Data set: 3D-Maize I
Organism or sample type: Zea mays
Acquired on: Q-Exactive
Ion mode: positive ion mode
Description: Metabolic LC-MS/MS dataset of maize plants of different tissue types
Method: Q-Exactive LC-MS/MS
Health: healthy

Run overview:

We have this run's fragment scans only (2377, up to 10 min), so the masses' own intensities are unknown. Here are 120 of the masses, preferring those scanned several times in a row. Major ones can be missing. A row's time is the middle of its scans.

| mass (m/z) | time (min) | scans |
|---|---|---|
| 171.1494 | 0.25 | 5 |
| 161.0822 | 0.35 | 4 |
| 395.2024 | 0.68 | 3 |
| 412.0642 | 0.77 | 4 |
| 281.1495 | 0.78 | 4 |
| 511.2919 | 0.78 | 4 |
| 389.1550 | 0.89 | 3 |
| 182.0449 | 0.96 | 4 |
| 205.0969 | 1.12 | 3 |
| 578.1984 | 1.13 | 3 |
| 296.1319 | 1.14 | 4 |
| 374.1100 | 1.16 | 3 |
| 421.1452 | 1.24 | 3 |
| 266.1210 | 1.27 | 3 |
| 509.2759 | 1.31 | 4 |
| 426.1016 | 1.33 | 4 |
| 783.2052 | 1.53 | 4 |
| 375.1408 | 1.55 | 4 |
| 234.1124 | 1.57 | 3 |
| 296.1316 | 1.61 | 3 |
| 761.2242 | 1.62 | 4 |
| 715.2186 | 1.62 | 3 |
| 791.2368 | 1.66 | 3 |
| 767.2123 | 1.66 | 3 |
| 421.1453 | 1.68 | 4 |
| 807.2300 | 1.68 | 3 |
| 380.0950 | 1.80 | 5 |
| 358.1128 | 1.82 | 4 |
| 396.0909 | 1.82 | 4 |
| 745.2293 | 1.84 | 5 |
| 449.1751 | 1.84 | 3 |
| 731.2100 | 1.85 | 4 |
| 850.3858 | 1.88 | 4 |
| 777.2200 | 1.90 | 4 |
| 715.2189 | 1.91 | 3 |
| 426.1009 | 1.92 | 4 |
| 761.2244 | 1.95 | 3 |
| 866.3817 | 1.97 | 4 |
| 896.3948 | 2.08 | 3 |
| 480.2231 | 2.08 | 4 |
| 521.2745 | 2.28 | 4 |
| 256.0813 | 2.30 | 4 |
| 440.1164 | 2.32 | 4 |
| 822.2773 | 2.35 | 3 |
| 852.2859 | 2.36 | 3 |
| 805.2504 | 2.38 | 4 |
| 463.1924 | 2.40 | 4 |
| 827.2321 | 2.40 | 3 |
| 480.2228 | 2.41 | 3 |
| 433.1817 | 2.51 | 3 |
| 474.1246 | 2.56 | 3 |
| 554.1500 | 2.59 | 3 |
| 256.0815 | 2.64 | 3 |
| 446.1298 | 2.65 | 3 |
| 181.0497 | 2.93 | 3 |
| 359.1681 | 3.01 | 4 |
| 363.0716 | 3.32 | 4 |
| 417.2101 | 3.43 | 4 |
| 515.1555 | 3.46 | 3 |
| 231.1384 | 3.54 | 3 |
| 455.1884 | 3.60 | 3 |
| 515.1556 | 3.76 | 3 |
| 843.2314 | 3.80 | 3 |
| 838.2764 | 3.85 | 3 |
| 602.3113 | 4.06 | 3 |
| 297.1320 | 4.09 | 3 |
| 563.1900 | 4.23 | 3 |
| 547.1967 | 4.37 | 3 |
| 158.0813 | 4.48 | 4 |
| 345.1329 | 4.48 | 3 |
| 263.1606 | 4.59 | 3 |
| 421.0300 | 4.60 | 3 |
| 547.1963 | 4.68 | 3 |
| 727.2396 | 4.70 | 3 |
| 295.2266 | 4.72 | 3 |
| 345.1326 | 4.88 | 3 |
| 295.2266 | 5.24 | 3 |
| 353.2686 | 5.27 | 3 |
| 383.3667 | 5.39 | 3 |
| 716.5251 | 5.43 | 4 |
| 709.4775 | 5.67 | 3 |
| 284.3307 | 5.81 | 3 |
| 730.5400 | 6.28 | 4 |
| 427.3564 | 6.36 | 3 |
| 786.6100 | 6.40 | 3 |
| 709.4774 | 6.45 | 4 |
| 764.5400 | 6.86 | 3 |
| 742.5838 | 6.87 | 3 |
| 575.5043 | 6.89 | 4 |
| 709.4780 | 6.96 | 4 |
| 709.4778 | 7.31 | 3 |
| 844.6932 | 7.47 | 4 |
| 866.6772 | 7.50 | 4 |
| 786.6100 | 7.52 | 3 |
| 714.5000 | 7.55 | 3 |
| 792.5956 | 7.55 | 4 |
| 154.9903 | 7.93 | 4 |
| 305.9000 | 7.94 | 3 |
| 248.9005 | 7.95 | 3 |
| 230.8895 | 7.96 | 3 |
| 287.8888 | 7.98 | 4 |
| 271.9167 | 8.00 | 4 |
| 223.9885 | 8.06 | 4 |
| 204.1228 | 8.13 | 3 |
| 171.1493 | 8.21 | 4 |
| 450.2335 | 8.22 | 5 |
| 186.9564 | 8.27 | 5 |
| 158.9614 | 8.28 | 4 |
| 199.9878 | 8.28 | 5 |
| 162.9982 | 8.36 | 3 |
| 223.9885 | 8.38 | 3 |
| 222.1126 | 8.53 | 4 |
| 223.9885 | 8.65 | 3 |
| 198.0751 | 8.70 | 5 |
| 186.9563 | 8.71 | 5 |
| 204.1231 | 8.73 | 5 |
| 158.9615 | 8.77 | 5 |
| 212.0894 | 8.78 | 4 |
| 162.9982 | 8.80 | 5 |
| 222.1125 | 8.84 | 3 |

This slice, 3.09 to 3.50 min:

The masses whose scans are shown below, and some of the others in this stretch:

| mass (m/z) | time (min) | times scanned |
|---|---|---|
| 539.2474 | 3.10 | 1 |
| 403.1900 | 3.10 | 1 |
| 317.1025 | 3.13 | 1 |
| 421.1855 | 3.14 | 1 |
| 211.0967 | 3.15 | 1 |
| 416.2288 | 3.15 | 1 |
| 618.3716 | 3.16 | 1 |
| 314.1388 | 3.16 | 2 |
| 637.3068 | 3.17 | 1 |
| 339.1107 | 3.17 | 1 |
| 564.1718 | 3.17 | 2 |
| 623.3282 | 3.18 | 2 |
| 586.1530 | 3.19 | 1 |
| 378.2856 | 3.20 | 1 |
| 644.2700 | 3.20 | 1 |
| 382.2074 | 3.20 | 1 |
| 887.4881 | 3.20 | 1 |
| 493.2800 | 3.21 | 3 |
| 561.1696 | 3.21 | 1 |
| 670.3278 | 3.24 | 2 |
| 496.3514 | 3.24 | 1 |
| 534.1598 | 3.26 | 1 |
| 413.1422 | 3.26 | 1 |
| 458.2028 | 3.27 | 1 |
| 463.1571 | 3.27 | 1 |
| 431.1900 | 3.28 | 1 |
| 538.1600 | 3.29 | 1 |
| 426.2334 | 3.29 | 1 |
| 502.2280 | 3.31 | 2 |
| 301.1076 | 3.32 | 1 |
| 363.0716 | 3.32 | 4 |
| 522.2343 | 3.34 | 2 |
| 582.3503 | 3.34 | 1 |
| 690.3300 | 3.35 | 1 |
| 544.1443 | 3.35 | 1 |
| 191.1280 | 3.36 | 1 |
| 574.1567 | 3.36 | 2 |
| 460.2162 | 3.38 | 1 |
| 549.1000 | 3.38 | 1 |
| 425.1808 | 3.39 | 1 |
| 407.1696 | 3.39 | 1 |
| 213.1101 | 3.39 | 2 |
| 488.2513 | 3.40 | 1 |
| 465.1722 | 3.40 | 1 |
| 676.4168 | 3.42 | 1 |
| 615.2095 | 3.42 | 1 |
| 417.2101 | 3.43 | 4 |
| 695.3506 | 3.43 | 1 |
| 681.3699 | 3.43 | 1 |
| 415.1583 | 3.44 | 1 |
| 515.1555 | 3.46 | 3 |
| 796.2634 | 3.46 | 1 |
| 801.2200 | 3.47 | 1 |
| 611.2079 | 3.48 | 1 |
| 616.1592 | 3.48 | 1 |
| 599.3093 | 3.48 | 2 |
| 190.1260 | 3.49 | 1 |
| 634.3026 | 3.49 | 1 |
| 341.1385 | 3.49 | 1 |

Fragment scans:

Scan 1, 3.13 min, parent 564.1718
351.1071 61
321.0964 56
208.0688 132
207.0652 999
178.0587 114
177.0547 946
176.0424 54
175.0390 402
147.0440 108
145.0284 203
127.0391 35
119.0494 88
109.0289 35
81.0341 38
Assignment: Ion formula C26H30NO13+; adduct and structure open. Confidence 0.93.
Peaks:
- 351.1071 C17H19O8+
- 321.0964 C16H17O7+
- 207.0652 C11H11O4+
- 177.0547 C10H9O3+
- 175.0390 C10H7O3+
- 147.0440 C9H7O2+
- 145.0284 C9H5O2+
- 119.0494 C8H7O+

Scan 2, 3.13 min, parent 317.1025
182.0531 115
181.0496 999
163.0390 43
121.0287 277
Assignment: Likely formula C17H16O6 ([M+H]+, ion C17H17O6+). Confidence 0.99.
Possible structures for C17H16O6 [M+H]+ (probability):
- COc1cc(O)c(C(=O)CC(=O)c2ccc(O)cc2)c(OC)c1: 12%
- something else: 88%
Peaks:
- 181.0496 C9H9O4+
- 163.0390 C9H7O3+
- 121.0287 C7H5O2+

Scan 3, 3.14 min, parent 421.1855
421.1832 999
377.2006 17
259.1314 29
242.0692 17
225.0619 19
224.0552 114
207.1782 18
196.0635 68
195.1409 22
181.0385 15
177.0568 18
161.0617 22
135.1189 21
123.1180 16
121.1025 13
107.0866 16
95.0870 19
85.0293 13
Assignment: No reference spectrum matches. No confident formula. Low-mass fragments fit 123.1180 C9H15+, 107.0866 C8H11+, 85.0293 C4H5O2+.

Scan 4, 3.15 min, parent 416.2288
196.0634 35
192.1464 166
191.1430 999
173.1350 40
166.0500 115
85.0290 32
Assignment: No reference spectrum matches. No confident formula.

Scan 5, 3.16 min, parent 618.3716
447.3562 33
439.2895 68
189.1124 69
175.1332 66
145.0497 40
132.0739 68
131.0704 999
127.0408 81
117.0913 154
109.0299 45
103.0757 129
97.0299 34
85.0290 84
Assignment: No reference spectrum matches. No confident formula. Low-mass fragments fit 103.0757 C5H11O2+, 85.0290 C4H5O2+.

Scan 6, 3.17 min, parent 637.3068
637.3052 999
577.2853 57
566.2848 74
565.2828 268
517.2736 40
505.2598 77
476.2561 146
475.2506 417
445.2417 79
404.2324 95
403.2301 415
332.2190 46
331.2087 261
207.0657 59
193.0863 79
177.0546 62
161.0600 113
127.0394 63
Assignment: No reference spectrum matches. No confident formula. Mass differences fit C2H4O2 to 577.2853. Low-mass fragments fit 127.0394 C6H7O3+.

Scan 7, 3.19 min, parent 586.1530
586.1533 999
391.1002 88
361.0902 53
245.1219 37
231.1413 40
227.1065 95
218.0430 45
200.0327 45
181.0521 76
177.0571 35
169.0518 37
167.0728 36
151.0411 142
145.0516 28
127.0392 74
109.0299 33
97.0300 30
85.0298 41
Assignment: Ion formula probably C26H29NNaO13+. This ion alone may not settle the call. Confidence 0.89.
Peaks:
- 586.1533 C26H29NNaO13+ (precursor)
- 391.1002 C17H20NaO9+
- 361.0902 C16H18NaO8+
- 245.1219 C18H15N+•
- 227.1065 C15H15O2+
- 218.0430 C9H9NNaO4+
- 200.0327 C9H7NNaO3+
- 181.0521 C12H7NO+•
- 177.0571 C13H7N+•
- 169.0518 C11H7NO+•
- 167.0728 C12H9N+•
- 127.0392 C6H7O3+

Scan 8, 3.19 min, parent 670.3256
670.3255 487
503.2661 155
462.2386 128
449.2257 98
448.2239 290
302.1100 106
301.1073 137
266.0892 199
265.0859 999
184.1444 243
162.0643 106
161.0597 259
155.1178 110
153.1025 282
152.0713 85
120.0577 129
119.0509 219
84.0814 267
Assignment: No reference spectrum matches. No confident formula. Low-mass fragments fit 152.0713 C8H10NO2+, 84.0814 C5H10N+.

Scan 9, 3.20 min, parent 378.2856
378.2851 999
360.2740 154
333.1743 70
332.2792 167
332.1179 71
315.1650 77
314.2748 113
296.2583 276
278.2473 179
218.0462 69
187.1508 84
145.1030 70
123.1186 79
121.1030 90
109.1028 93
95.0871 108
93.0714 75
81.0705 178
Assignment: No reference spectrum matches. Formula candidates: C19H40NO6+ 0.80. The first would be C19H39NO6 as [M+H]+. Assuming C19H40NO6+: fragments: 360.2740 C19H38NO5+, 332.2792 C18H38NO4+, 296.2583 C18H34NO2+, 278.2473 C18H32NO+, 81.0705 C6H9+.

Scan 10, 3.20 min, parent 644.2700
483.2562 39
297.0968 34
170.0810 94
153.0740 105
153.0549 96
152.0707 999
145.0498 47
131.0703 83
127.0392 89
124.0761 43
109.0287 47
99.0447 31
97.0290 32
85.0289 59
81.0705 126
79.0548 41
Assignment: Ion formula probably C33H42NO12+. This ion alone may not settle the call. Confidence 0.67.
Peaks:
- 170.0810 C8H12NO3+
- 153.0549 C8H9O3+
- 152.0707 C8H10NO2+
- 145.0498 C6H9O4+
- 131.0703 C6H11O3+
- 127.0392 C6H7O3+
- 124.0761 C7H10NO+
- 109.0287 C6H5O2+
- 85.0289 C4H5O2+
- 81.0705 C6H9+
- 79.0548 C6H7+

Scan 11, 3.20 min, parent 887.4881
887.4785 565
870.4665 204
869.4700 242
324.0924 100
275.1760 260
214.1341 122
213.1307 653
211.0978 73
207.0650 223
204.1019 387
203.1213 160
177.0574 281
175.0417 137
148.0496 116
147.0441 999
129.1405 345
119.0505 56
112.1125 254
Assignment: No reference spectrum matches. No confident formula. Mass differences fit NH3 to 870.4665. Low-mass fragments fit 112.1125 C7H14N+.

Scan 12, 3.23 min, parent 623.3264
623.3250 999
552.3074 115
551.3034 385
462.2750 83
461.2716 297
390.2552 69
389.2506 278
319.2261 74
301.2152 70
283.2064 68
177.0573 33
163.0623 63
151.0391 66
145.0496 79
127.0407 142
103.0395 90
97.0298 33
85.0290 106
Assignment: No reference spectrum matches. No confident formula. Low-mass fragments fit 103.0395 C4H7O3+, 85.0290 C4H5O2+.

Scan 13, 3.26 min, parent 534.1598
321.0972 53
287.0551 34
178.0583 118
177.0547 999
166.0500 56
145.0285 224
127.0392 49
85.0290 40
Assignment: Ion formula C25H28NO12+; adduct and structure open. Confidence 1.00.
Peaks:
- 321.0972 C16H17O7+
- 177.0547 C10H9O3+
- 166.0500 C8H8NO3+
- 145.0285 C9H5O2+
- 127.0392 C6H7O3+
- 85.0290 C4H5O2+

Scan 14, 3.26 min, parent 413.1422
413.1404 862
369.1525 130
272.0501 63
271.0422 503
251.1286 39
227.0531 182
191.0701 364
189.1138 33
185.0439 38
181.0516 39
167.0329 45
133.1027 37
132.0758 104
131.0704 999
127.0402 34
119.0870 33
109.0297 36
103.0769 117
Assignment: Ion formula probably C17H26NaO10+. This scan alone may not settle the call. Confidence 0.76.
Peaks:
- 413.1404 C17H26NaO10+ (precursor)
- 369.1525 C16H26NaO8+ (loss of CO2)
- 271.0422 C9H12NaO8+
- 227.0531 C8H12NaO6+
- 191.0701 C11H11O3+
- 167.0329 C6H8NaO4+
- 131.0704 C6H11O3+

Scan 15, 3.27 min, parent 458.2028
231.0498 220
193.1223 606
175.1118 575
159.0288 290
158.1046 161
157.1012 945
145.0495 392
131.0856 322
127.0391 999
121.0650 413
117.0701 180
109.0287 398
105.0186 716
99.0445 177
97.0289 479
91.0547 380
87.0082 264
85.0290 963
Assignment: Likely formula C21H28O10 ([M+NH4]+, ion C21H32NO10+). Confidence 0.98.
Peaks:
- 231.0498 C9H11O7+
- 193.1223 C12H17O2+
- 175.1118 C12H15O+
- 159.0288 C6H7O5+
- 157.1012 C12H13+
- 145.0495 C6H9O4+
- 131.0856 C10H11+
- 127.0391 C6H7O3+
- 121.0650 C8H9O+
- 117.0701 C9H9+
- 109.0287 C6H5O2+
- 105.0186 C3H5O4+
- 99.0445 C5H7O2+
- 97.0289 C5H5O2+
- 91.0547 C7H7+
- 87.0082 C3H3O3+
- 85.0290 C4H5O2+

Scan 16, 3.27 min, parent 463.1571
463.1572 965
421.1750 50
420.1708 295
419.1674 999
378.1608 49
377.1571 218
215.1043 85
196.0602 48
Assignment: Elutes with scan 15, and the two masses fit one molecule, C21H28O10, as [M+NH4]+ there and [M+Na]+ here. So this ion is probably C21H28NaO10+.
Peaks:
- 463.1572 C21H28NaO10+ (precursor)
- 419.1674 C20H28NaO8+ (loss of CO2)
- 377.1571 C18H26NaO7+ (loss of C3H2O3)
- 215.1043 C12H16NaO2+

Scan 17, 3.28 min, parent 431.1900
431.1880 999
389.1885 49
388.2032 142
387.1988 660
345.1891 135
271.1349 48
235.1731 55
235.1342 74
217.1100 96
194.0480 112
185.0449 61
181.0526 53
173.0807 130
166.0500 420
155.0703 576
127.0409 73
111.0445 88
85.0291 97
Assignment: Likely formula C18H32O10 ([M+Na]+, ion C18H32NaO10+). This ion alone may not settle the call. Confidence 0.88.
Peaks:
- 431.1880 C18H32NaO10+ (precursor)
- 387.1988 C17H32NaO8+ (loss of CO2)
- 345.1891 C15H30NaO7+ (loss of C3H2O3)
- 271.1349 C17H19O3+
- 235.1342 C14H19O3+
- 185.0449 C8H9O5+
- 173.0807 C8H13O4+
- 155.0703 C8H11O3+
- 111.0445 C6H7O2+
- 85.0291 C4H5O2+

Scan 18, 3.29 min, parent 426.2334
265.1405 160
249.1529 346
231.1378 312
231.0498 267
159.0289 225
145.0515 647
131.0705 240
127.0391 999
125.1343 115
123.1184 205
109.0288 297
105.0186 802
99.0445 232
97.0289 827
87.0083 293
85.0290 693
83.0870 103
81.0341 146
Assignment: Comes out with scan 17, and the two masses fit one molecule, C18H32O10, as [M+Na]+ there and [M+NH4]+ here. The ion is then C18H36NO10+.
Peaks:
- 231.1378 C15H19O2+
- 231.0498 C9H11O7+
- 159.0289 C6H7O5+
- 131.0705 C6H11O3+
- 127.0391 C6H7O3+
- 109.0288 C6H5O2+
- 105.0186 C3H5O4+
- 99.0445 C5H7O2+
- 97.0289 C5H5O2+
- 87.0083 C3H3O3+
- 85.0290 C4H5O2+
- 81.0341 C5H5O+

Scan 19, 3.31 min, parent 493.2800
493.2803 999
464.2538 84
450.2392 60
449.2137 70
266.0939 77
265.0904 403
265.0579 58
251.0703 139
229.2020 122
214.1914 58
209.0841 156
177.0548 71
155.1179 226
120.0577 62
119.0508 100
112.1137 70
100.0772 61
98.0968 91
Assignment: [M+H]+ of C28H36N4O4; a weak lead is O=C1C2c3cc(ccc3OC2c2ccc(O)cc2)C2CC(O)=NCCCN1CCCCNCCCN2 or something close to it. Confidence 0.51.
Possible structures for C28H36N4O4 [M+H]+ (probability):
- O=C1C2c3cc(ccc3OC2c2ccc(O)cc2)C2CC(O)=NCCCN1CCCCNCCCN2: 35%
- O=C1CC2NCCCNCCCCN(CCCN1)C(=O)C=Cc1ccc(O)c(c1)Oc1ccc2cc1: 12%
- O=C1CC2NCCCNCCCCN(CCCN1)C(=O)C1c3c(cccc32)OC1c1ccc(O)cc1: 11%
- O=C1CC2NCCCCNCCCN(CCCN1)C(=O)C1c3cc2ccc3OC1c1ccc(O)cc1: 6%
- something else: 36%
Peaks:
- 493.2803 C28H37N4O4+ (precursor)
- 464.2538 C27H34N3O4+ (loss of CH3N)
- 450.2392 C26H32N3O4+ (loss of C2H5N)
- 265.0904 C20H11N+•
- 251.0703 C16H11O3+
- 229.2020 C11H25N4O+
- 214.1914 C11H24N3O+
- 209.0841 C14H11NO+•
- 177.0548 C10H9O3+
- 155.1179 C8H15N2O+
- 120.0577 C8H8O+•
- 98.0968 C6H12N+

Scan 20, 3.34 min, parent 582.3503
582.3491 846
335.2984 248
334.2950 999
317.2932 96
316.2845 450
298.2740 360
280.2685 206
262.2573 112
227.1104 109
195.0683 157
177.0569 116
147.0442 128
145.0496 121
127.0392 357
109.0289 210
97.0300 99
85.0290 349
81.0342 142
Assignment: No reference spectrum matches. No confident formula. Low-mass fragments fit 109.0289 C6H5O2+, 85.0290 C4H5O2+, 81.0342 C5H5O+.

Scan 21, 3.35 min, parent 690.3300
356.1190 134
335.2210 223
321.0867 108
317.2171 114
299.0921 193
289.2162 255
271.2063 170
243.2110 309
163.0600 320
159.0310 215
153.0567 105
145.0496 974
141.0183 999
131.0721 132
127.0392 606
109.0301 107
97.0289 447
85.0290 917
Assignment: Ion formula C32H52NO15+; adduct and structure open. Confidence 0.98.
Peaks:
- 356.1190 C12H22NO11+
- 335.2210 C20H31O4+
- 321.0867 C15H15NO7+•
- 299.0921 C17H15O5+
- 289.2162 C19H29O2+
- 271.2063 C19H27O+
- 243.2110 C18H27+
- 163.0600 C6H11O5+
- 159.0310 C9H5NO2+•
- 153.0567 C11H7N+•
- 145.0496 C6H9O4+
- 141.0183 C6H5O4+
- 127.0392 C6H7O3+
- 97.0289 C5H5O2+
- 85.0290 C4H5O2+

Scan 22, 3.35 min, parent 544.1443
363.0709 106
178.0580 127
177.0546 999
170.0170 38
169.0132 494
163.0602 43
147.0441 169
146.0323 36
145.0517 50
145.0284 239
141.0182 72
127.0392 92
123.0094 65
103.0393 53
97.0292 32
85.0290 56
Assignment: Likely formula C26H22O12 ([M+NH4]+, ion C26H26NO12+). Confidence 0.72.
Peaks:
- 363.0709 C17H15O9+
- 177.0546 C10H9O3+
- 169.0132 C7H5O5+
- 163.0602 C6H11O5+
- 147.0441 C9H7O2+
- 145.0284 C9H5O2+
- 141.0182 C6H5O4+
- 127.0392 C6H7O3+
- 103.0393 C4H7O3+
- 85.0290 C4H5O2+

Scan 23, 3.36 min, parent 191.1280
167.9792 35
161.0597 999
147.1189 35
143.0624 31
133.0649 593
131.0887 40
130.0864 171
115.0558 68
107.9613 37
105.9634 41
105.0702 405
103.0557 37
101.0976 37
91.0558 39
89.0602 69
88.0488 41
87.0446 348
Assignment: Likely formula C9H18O4 ([M+H]+, ion C9H19O4+). Much of the strong signal is not assigned to this ion.

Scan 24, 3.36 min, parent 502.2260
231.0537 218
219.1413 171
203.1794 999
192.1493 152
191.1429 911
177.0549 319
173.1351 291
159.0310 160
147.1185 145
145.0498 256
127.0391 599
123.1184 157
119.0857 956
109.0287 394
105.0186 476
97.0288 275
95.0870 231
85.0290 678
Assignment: Ion formula C23H36NO11+; adduct and structure open. Confidence 1.00.
Peaks:
- 231.0537 C12H9NO4+•
- 203.1794 C15H23+
- 191.1429 C13H19O+
- 177.0549 C10H9O3+
- 159.0310 C9H5NO2+•
- 145.0498 C6H9O4+
- 127.0391 C6H7O3+
- 119.0857 C9H11+
- 109.0287 C6H5O2+
- 105.0186 C3H5O4+
- 97.0288 C5H5O2+
- 85.0290 C4H5O2+

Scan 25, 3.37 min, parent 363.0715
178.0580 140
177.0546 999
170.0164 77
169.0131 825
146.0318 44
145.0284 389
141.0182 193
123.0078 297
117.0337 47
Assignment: Ion formula probably C17H15O9+. May be an in-source fragment. Confidence 0.81.
Peaks:
- 177.0546 C10H9O3+
- 169.0131 C7H5O5+
- 145.0284 C9H5O2+
- 141.0182 C6H5O4+
- 117.0337 C8H5O+

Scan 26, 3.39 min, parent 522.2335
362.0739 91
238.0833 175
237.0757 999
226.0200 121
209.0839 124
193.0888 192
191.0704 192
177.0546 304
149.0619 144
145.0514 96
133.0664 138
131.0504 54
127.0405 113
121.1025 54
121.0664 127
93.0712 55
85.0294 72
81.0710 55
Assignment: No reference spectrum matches. No confident formula. Low-mass fragments fit 85.0294 C4H5O2+.

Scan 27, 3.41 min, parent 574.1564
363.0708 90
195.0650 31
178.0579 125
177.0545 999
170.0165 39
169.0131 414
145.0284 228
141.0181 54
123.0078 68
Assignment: Ion formula probably C27H28NO13+. Confidence 0.66.
Peaks:
- 363.0708 C17H15O9+
- 177.0545 C10H9O3+
- 169.0131 C7H5O5+
- 145.0284 C9H5O2+
- 141.0181 C6H5O4+

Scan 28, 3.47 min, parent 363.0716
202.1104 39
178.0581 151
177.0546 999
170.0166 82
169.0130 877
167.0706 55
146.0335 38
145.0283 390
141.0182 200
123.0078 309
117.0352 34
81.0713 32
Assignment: Ion formula probably C17H15O9+. May be an in-source fragment. Confidence 0.81.
Peaks:
- 177.0546 C10H9O3+
- 169.0130 C7H5O5+
- 167.0706 C9H11O3+
- 145.0283 C9H5O2+
- 141.0182 C6H5O4+

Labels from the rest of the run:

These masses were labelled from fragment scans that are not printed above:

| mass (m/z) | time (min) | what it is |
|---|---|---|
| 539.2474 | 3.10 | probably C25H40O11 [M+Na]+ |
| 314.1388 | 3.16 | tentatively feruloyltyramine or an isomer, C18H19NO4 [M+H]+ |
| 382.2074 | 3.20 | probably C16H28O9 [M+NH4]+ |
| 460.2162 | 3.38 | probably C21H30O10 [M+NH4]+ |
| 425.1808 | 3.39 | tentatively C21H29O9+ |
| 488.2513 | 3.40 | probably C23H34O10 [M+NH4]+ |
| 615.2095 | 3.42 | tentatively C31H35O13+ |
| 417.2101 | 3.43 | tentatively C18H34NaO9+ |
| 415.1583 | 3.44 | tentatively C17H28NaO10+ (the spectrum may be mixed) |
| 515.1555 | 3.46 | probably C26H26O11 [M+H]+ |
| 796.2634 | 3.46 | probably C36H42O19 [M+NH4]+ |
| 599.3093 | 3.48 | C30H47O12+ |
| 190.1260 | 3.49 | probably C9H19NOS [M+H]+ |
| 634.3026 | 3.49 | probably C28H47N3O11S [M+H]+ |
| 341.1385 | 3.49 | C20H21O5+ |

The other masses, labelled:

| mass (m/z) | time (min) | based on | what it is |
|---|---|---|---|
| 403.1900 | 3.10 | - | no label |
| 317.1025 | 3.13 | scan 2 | probably C17H16O6 [M+H]+ |
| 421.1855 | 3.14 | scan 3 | no label |
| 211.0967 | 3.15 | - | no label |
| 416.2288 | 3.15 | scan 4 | no label |
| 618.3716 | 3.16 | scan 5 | no label |
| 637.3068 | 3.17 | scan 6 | no label |
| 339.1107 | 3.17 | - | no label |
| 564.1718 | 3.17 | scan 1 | C26H30NO13+ |
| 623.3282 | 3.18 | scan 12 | no label |
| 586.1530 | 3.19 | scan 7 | tentatively C26H29NNaO13+ |
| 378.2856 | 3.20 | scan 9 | no label |
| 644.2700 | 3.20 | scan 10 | tentatively C33H42NO12+ |
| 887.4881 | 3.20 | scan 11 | no label |
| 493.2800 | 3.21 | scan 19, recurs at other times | tentatively O=C1C2c3cc(ccc3OC2c2ccc(O)cc2)C2CC(O)=NCCCN1CCCCNCCCN2 or an isomer, C28H36N4O4 [M+H]+ (perhaps background, or a peak's tail) |
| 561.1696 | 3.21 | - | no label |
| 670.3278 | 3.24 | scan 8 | no label |
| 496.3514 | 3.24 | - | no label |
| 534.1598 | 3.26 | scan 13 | C25H28NO12+ |
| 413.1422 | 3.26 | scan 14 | tentatively C17H26NaO10+ |
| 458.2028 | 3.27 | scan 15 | probably C21H28O10 [M+NH4]+ |
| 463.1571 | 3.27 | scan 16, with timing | probably [M+Na]+ of the molecule that gives 458.2028 (C21H28O10) |
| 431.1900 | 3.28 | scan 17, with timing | probably [M+Na]+ of the molecule that gives 426.2334 (C18H32O10) |
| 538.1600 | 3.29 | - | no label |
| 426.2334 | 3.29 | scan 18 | probably C18H32O10 [M+NH4]+ |
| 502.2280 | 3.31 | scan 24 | C23H36NO11+ |
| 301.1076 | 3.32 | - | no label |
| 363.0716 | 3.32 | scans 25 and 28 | tentatively C17H15O9+ |
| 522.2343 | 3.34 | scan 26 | no label |
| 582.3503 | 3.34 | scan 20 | no label |
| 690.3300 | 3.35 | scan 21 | C32H52NO15+ |
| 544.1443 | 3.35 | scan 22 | probably C26H22O12 [M+NH4]+ |
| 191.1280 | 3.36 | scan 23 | probably C9H18O4 [M+H]+ (the spectrum may be mixed) |
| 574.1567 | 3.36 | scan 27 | tentatively C27H28NO13+ |
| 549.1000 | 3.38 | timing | probably [M+Na]+ of the molecule that gives 544.1443 (C26H22O12) |
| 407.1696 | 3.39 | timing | probably [M+H-2H2O]+ of the molecule that gives 460.2162 (C21H30O10) |
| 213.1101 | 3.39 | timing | probably [M+Na]+ of the molecule that gives 191.1280 (C9H18O4) |
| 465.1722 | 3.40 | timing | probably [M+Na]+ of the molecule that gives 460.2162 (C21H30O10) |
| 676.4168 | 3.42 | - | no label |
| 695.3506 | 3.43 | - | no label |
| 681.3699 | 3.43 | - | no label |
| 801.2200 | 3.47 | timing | probably [M+Na]+ of the molecule that gives 796.2634 (C36H42O19) |
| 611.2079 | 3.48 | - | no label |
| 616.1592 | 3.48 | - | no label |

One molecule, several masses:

- At 3.27 min, 2 masses probably come from one molecule, C21H28O10: 458.2028 [M+NH4]+ and 463.1571 [M+Na]+.
- At 3.29 min, 2 masses probably come from one molecule, C18H32O10: 426.2334 [M+NH4]+ and 431.1900 [M+Na]+.
- At 3.35 min, 2 masses probably come from one molecule, C26H22O12: 544.1443 [M+NH4]+ and 549.1000 [M+Na]+.
- At 3.36 min, 2 masses probably come from one molecule, C9H18O4: 191.1280 [M+H]+ and 213.1101 [M+Na]+.
- At 3.38 min, 3 masses probably come from one molecule, C21H30O10: 460.2162 [M+NH4]+, 465.1722 [M+Na]+ and 407.1696 [M+H-2H2O]+.
- At 3.46 min, 2 masses probably come from one molecule, C36H42O19: 796.2634 [M+NH4]+ and 801.2200 [M+Na]+.